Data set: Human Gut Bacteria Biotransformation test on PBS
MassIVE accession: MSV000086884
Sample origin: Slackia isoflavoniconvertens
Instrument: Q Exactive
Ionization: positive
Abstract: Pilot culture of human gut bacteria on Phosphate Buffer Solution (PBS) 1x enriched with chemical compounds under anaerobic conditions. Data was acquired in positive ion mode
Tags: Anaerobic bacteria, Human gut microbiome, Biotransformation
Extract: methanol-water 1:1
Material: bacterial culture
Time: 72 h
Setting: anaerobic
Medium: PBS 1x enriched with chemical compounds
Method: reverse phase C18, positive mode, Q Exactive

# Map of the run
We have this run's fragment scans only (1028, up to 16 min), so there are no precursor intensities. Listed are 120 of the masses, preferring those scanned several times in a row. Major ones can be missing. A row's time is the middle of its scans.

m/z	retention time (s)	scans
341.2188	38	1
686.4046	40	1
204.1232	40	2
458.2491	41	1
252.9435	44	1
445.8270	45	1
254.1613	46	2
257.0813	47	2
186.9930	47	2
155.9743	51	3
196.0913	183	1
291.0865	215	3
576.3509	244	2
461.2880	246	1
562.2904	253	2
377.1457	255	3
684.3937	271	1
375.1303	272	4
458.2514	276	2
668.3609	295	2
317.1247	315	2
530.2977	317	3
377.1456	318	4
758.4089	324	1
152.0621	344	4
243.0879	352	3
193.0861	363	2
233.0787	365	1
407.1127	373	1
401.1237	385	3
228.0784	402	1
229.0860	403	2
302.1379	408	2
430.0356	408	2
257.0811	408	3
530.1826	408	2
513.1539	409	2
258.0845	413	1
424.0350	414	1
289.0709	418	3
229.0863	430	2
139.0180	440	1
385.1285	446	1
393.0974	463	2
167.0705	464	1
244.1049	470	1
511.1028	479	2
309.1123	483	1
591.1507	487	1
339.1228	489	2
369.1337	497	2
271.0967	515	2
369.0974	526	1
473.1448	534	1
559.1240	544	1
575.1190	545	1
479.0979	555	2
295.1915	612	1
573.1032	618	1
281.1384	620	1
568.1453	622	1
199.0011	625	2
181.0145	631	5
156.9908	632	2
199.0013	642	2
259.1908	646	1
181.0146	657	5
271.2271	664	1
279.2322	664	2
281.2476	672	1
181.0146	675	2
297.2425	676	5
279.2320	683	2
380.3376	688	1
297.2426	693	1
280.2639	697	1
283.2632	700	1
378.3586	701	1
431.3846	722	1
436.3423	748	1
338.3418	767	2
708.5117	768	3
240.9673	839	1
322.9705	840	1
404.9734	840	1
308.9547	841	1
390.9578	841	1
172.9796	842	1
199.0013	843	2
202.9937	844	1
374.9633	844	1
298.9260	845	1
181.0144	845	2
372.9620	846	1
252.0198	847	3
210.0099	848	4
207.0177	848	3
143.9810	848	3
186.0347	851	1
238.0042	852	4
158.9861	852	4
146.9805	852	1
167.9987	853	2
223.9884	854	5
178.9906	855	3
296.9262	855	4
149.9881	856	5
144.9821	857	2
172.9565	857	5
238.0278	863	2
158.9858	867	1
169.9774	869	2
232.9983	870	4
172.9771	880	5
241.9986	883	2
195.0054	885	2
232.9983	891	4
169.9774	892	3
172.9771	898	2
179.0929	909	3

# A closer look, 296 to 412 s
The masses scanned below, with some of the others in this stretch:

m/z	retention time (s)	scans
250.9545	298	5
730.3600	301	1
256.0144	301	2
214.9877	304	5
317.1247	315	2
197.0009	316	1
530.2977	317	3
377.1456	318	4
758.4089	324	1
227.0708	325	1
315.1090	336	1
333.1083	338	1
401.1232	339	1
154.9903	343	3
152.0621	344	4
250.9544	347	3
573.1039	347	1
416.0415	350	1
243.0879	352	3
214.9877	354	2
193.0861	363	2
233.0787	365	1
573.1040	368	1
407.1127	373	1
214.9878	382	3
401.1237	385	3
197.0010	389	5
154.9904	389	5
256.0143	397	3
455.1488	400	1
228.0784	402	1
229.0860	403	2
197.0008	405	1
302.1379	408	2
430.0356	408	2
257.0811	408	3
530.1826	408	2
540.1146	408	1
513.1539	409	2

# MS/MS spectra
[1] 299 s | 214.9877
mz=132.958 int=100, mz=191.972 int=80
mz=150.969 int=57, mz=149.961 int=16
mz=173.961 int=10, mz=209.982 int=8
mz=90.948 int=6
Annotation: Likely inorganic or metal-containing ion.

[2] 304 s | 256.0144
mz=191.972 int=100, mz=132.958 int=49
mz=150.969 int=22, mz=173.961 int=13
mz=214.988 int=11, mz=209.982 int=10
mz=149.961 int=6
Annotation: Likely inorganic or metal-containing ion.

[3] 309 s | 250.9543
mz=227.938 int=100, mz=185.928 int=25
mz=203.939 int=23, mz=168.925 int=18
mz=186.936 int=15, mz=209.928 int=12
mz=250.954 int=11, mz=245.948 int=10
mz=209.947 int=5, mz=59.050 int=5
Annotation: Likely inorganic or metal-containing ion.

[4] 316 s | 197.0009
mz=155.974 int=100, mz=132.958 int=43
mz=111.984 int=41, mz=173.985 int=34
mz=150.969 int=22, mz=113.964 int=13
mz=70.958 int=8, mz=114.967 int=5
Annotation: Likely inorganic or metal-containing ion.

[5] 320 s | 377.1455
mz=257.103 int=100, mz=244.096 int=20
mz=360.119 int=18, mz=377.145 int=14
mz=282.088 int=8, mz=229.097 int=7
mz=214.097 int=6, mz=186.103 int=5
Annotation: [M+H]+ of C17H20N4O6, probably Riboflavin, Cc1cc2nc3c(=O)[nH]c(=O)nc-3n(CC(O)C(O)C(O)CO)c2cc1C. Likely class: Pteridines and derivatives.
Structure candidates for C17H20N4O6 [M+H]+, most likely first:
- Riboflavin, Cc1cc2nc3c(=O)[nH]c(=O)nc-3n(CC(O)C(O)C(O)CO)c2cc1C, p=81%
- other, p=19%
Annotated peaks:
- m/z 377.145 precursor
- m/z 360.119 C17H18N3O6+ loss of NH3
- m/z 282.088 C15H12N3O3+
- m/z 257.103 C13H13N4O2+ from *Cn1c2nc(=O)[nH]c(=O)c-2nc2cc(C)c(C)cc21
- m/z 244.096 C12H12N4O2+•
- m/z 229.097 C13H13N2O2+
- m/z 214.097 C12H12N3O+
- m/z 186.103 C11H12N3+

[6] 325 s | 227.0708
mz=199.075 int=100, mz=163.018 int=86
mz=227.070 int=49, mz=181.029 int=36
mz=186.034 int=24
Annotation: Tentative composition C14H11O3+.
Structure candidates for C14H10O3 [M+H]+, most likely first:
- Dithranol, O=C1c2c(O)cccc2Cc2cccc(O)c21, p=42%
- other, p=58%
Annotated peaks:
- m/z 227.070 precursor
- m/z 199.075 C13H11O2+ loss of CO

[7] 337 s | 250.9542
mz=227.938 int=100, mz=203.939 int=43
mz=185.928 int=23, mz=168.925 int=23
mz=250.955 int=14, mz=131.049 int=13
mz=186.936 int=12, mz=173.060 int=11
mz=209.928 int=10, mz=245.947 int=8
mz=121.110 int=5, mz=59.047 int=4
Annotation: Likely inorganic or metal-containing ion.

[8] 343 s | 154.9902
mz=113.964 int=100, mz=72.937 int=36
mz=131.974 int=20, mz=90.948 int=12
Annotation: Likely inorganic or metal-containing ion.

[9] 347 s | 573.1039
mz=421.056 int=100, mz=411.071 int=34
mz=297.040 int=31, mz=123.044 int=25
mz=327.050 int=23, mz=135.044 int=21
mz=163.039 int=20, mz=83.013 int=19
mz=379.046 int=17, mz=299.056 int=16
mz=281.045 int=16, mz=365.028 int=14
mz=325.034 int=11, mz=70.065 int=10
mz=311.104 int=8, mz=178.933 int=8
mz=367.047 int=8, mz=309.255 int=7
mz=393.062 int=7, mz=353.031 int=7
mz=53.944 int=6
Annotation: Likely formula C30H20O12 ([M+H]+, ion C30H21O12+).
Structure candidates for C30H20O12 [M+H]+, most likely first:
- O=C1CC(c2ccc(O)c(O)c2)Oc2c1c(O)cc(O)c2-c1cc(-c2cc(=O)c3c(O)cc(O)cc3o2)cc(O)c1O, p=7%
- O=C1CC(c2ccc(O)c(O)c2)Oc2cc(O)c(-c3c(-c4cc(=O)c5c(O)cc(O)cc5o4)ccc(O)c3O)c(O)c21, p=3%
- other, p=90%
Annotated peaks:
- m/z 421.056 C22H13O9+
- m/z 411.071 C21H15O9+
- m/z 393.062 C21H13O8+
- m/z 379.046 C20H11O8+
- m/z 327.050 C17H11O7+
- m/z 325.034 C17H9O7+
- m/z 299.056 C16H11O6+
- m/z 297.040 C16H9O6+
- m/z 281.045 C16H9O5+
- m/z 163.039 C9H7O3+
- m/z 135.044 C8H7O2+
- m/z 123.044 C7H7O2+
- m/z 83.013 C4H3O2+

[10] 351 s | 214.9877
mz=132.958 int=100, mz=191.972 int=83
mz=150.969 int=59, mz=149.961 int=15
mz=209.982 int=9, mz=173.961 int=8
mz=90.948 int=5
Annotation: Likely inorganic or metal-containing ion.

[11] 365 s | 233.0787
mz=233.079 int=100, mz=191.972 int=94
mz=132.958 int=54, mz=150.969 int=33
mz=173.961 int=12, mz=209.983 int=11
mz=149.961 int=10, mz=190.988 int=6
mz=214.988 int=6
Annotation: Likely inorganic or metal-containing ion.

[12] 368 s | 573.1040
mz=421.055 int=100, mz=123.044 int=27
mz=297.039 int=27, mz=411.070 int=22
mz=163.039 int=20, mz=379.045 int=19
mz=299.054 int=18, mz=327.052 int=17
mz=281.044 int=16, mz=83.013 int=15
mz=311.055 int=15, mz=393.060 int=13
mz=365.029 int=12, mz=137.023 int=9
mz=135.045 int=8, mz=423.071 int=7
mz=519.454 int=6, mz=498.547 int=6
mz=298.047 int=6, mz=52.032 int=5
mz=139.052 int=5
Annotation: Likely formula C30H20O12 ([M+H]+, ion C30H21O12+).
Structure candidates for C30H20O12 [M+H]+, most likely first:
- O=C1CC(c2ccc(O)c(O)c2)Oc2c1c(O)cc(O)c2-c1cc(-c2cc(=O)c3c(O)cc(O)cc3o2)cc(O)c1O, p=7%
- O=C1CC(c2ccc(O)c(O)c2)Oc2cc(O)c(-c3c(-c4cc(=O)c5c(O)cc(O)cc5o4)ccc(O)c3O)c(O)c21, p=3%
- other, p=90%
Annotated peaks:
- m/z 423.071 C22H15O9+
- m/z 421.055 C22H13O9+
- m/z 411.070 C21H15O9+
- m/z 393.060 C21H13O8+
- m/z 379.045 C20H11O8+
- m/z 311.055 C17H11O6+
- m/z 297.039 C16H9O6+
- m/z 281.044 C16H9O5+
- m/z 163.039 C9H7O3+
- m/z 137.023 C7H5O3+
- m/z 135.045 C8H7O2+
- m/z 123.044 C7H7O2+
- m/z 83.013 C4H3O2+

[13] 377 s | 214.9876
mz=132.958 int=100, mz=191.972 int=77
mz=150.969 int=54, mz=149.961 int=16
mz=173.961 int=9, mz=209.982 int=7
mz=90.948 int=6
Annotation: Likely inorganic or metal-containing ion.

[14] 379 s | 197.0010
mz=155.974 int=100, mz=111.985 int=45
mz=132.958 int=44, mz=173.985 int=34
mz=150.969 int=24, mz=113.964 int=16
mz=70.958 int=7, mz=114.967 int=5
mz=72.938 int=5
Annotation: Likely inorganic or metal-containing ion.

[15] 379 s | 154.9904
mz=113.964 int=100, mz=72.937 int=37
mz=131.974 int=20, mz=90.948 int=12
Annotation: Likely inorganic or metal-containing ion.

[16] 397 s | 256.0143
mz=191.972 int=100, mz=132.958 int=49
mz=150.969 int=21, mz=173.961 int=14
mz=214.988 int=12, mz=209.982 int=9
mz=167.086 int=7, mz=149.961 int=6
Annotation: Likely inorganic or metal-containing ion.

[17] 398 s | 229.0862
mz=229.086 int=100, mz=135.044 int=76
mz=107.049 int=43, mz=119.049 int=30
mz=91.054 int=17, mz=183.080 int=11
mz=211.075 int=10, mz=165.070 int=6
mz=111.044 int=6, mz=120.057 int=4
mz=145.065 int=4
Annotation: [M+H]+ of C14H12O3, probably O=C1C=C(C=Cc2ccc(O)cc2)C=C(O)C1. Likely class: Stilbenes.
Structure candidates for C14H12O3 [M+H]+, most likely first:
- O=C1C=C(C=Cc2ccc(O)cc2)C=C(O)C1, p=75%
- other, p=25%
Annotated peaks:
- m/z 229.086 precursor
- m/z 211.075 C14H11O2+ loss of H2O
- m/z 183.080 C13H11O+ loss of CH2O2
- m/z 165.070 C13H9+ loss of CH2O2 + H2O
- m/z 145.065 C10H9O+ loss of C4H4O2
- m/z 135.044 C8H7O2+ from *C=CC1=CC(=O)CC(O)=C1
- m/z 119.049 C8H7O+ from *C=Cc1ccc(O)cc1
- m/z 111.044 C6H7O2+ from *C1=CC(=O)CC(O)=C1
- m/z 107.049 C7H7O+
- m/z 91.054 C7H7+ benzyl/tropylium

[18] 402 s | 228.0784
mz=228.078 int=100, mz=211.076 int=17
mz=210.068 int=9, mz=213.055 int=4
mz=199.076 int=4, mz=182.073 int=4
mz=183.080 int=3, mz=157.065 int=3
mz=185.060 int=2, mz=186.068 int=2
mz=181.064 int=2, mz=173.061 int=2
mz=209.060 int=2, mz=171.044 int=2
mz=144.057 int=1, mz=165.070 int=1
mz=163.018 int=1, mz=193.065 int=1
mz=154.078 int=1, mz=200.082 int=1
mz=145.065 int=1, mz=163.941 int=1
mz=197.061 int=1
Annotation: Probably not a sample metabolite as such: calcium adduct ion, CaC8H16N2O3+.

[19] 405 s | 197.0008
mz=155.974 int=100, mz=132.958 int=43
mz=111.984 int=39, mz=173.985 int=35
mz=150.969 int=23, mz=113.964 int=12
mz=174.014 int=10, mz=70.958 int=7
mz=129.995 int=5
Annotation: Likely inorganic or metal-containing ion.

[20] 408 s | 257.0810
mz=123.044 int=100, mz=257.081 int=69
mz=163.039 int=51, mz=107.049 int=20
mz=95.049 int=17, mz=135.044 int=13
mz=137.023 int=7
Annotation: [M+H]+, C15H12O4, O=C1c2ccc(O)cc2OCC1c1ccc(O)cc1, Dihydrodaidzein [level 2].
Annotated peaks:
- m/z 257.081 precursor
- m/z 163.039 C9H7O3+ from *C1COc2cc(O)ccc2C1=O
- m/z 137.023 C7H5O3+
- m/z 135.044 C8H7O2+
- m/z 123.044 C7H7O2+
- m/z 107.049 C7H7O+
- m/z 95.049 C6H7O+ from *c1ccc(O)cc1

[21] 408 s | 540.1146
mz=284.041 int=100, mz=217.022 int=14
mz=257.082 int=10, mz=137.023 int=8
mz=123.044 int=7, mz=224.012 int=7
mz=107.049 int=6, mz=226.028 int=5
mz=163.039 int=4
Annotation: Formula: undetermined. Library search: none.

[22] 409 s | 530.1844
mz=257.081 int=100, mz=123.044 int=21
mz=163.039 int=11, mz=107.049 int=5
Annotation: Comes out with scan 20, and the two masses fit one molecule, C15H12O4, as [M+H]+ there and [2M+NH4]+ here. From this scan alone: Tentative formulas, best first: C21H33NNaO13+, score 0.39. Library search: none.

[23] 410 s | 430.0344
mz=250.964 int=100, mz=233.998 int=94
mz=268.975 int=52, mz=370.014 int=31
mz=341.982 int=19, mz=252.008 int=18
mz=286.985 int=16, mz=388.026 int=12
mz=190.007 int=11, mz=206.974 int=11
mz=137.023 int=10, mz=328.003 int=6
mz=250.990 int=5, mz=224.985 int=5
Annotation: Losses from the precursor: C2H4O2 to 370.014. Formula: undetermined. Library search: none.

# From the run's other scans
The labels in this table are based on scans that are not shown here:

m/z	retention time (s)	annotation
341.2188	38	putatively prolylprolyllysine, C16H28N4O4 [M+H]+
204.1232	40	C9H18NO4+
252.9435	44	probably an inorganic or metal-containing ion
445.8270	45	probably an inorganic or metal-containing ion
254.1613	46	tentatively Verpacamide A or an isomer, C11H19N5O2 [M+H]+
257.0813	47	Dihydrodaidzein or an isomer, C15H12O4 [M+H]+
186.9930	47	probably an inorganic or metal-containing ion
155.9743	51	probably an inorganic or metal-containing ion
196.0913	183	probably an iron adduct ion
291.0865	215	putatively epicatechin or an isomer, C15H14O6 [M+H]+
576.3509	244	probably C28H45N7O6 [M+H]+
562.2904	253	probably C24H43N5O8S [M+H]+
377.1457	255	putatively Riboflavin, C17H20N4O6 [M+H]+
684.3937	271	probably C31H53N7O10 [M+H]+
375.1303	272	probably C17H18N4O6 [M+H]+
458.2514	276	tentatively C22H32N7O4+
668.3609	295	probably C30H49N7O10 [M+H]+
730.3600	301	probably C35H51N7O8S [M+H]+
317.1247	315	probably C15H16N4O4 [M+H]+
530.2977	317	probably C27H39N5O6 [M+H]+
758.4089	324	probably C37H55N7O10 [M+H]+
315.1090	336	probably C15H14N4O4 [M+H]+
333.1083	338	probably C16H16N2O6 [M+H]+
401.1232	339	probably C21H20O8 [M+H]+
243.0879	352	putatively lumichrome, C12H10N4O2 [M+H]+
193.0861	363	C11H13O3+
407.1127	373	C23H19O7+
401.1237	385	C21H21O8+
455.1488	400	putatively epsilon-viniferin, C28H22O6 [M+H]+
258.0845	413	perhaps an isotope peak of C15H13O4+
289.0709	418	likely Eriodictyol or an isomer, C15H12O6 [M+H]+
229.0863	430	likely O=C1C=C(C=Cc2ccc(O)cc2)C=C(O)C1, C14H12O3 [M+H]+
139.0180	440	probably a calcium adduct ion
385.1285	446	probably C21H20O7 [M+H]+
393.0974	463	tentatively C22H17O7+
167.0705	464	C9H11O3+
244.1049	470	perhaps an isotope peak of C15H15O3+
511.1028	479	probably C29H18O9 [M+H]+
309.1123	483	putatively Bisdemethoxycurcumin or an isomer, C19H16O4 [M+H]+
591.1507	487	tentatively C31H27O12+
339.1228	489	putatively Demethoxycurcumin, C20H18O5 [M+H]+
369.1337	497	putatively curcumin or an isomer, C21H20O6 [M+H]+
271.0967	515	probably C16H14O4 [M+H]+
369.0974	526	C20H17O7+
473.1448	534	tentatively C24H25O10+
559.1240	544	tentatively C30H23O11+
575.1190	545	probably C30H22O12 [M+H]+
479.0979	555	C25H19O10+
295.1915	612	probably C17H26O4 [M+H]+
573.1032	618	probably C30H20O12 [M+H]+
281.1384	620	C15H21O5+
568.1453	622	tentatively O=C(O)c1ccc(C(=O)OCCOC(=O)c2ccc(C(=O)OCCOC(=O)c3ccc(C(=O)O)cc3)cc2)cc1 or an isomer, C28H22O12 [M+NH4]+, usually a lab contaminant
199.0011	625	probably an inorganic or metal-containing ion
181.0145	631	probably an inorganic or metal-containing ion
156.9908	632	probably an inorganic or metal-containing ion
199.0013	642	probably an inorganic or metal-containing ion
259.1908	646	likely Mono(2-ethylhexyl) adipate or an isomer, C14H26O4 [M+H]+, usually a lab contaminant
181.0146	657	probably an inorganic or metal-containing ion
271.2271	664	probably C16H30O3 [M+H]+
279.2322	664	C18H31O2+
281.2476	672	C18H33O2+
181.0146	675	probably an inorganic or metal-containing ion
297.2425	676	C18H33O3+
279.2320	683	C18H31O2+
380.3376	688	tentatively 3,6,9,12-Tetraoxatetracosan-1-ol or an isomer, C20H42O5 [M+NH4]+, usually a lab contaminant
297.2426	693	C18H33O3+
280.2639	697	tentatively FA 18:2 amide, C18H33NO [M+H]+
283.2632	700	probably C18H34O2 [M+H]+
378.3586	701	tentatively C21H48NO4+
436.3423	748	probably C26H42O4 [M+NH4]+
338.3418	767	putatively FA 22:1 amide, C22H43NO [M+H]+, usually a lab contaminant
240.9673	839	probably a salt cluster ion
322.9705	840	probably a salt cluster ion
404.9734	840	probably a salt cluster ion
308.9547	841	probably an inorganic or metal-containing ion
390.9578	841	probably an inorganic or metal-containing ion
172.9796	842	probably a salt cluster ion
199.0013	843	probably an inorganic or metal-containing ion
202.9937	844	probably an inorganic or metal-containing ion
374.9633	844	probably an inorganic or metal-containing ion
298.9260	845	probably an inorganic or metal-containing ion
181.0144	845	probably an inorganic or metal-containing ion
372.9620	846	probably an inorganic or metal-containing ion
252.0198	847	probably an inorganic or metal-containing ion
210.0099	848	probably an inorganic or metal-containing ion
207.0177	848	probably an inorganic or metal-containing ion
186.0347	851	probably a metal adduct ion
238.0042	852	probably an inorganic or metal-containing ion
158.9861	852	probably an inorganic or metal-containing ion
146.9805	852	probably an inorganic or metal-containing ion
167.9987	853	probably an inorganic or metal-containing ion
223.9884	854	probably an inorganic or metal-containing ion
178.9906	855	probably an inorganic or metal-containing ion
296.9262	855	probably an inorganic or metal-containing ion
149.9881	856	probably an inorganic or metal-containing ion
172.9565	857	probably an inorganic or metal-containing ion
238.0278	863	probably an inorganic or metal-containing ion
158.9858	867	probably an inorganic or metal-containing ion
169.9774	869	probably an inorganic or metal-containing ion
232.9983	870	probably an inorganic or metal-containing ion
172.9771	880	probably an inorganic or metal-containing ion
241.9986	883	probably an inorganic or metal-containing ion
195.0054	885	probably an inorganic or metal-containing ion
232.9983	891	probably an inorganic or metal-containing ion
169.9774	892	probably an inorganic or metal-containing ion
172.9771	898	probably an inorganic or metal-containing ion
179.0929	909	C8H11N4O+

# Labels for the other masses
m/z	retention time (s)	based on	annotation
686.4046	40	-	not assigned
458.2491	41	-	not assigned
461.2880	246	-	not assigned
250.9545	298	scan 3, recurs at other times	probably an inorganic or metal-containing ion (perhaps background, or a peak's tail)
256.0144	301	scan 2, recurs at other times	probably an inorganic or metal-containing ion (perhaps background, or a peak's tail)
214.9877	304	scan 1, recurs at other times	probably an inorganic or metal-containing ion (perhaps background, or a peak's tail)
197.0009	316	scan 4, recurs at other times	probably an inorganic or metal-containing ion (perhaps background, or a peak's tail)
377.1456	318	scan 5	likely Riboflavin, C17H20N4O6 [M+H]+
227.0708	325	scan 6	tentatively C14H11O3+
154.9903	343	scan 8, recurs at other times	probably an inorganic or metal-containing ion (perhaps background, or a peak's tail)
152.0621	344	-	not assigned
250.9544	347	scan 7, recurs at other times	probably an inorganic or metal-containing ion (perhaps background, or a peak's tail)
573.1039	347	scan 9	probably C30H20O12 [M+H]+
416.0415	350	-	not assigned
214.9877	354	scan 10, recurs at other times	probably an inorganic or metal-containing ion (perhaps background, or a peak's tail)
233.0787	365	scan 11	probably an inorganic or metal-containing ion
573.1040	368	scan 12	probably C30H20O12 [M+H]+
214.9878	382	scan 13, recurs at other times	probably an inorganic or metal-containing ion (perhaps background, or a peak's tail)
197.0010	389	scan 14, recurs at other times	probably an inorganic or metal-containing ion (perhaps background, or a peak's tail)
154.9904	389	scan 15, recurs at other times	probably an inorganic or metal-containing ion (perhaps background, or a peak's tail)
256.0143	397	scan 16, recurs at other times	probably an inorganic or metal-containing ion (perhaps background, or a peak's tail)
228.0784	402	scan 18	probably a calcium adduct ion
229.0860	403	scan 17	likely O=C1C=C(C=Cc2ccc(O)cc2)C=C(O)C1, C14H12O3 [M+H]+
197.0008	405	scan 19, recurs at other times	probably an inorganic or metal-containing ion (perhaps background, or a peak's tail)
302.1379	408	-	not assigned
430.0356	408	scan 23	not assigned
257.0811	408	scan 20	putatively Dihydrodaidzein, C15H12O4 [M+H]+
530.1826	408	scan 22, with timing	probably [2M+NH4]+ of the molecule that gives 257.0811 (putatively Dihydrodaidzein)
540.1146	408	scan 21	not assigned
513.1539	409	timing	probably [2M+H]+ of the molecule that gives 257.0811 (putatively Dihydrodaidzein)
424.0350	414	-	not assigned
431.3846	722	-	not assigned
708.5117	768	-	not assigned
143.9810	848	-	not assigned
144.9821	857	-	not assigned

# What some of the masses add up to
- At 408 s, 3 masses probably come from one molecule, putatively Dihydrodaidzein (C15H12O4): 257.0811 [M+H]+, 513.1539 [2M+H]+ and 530.1826 [2M+NH4]+.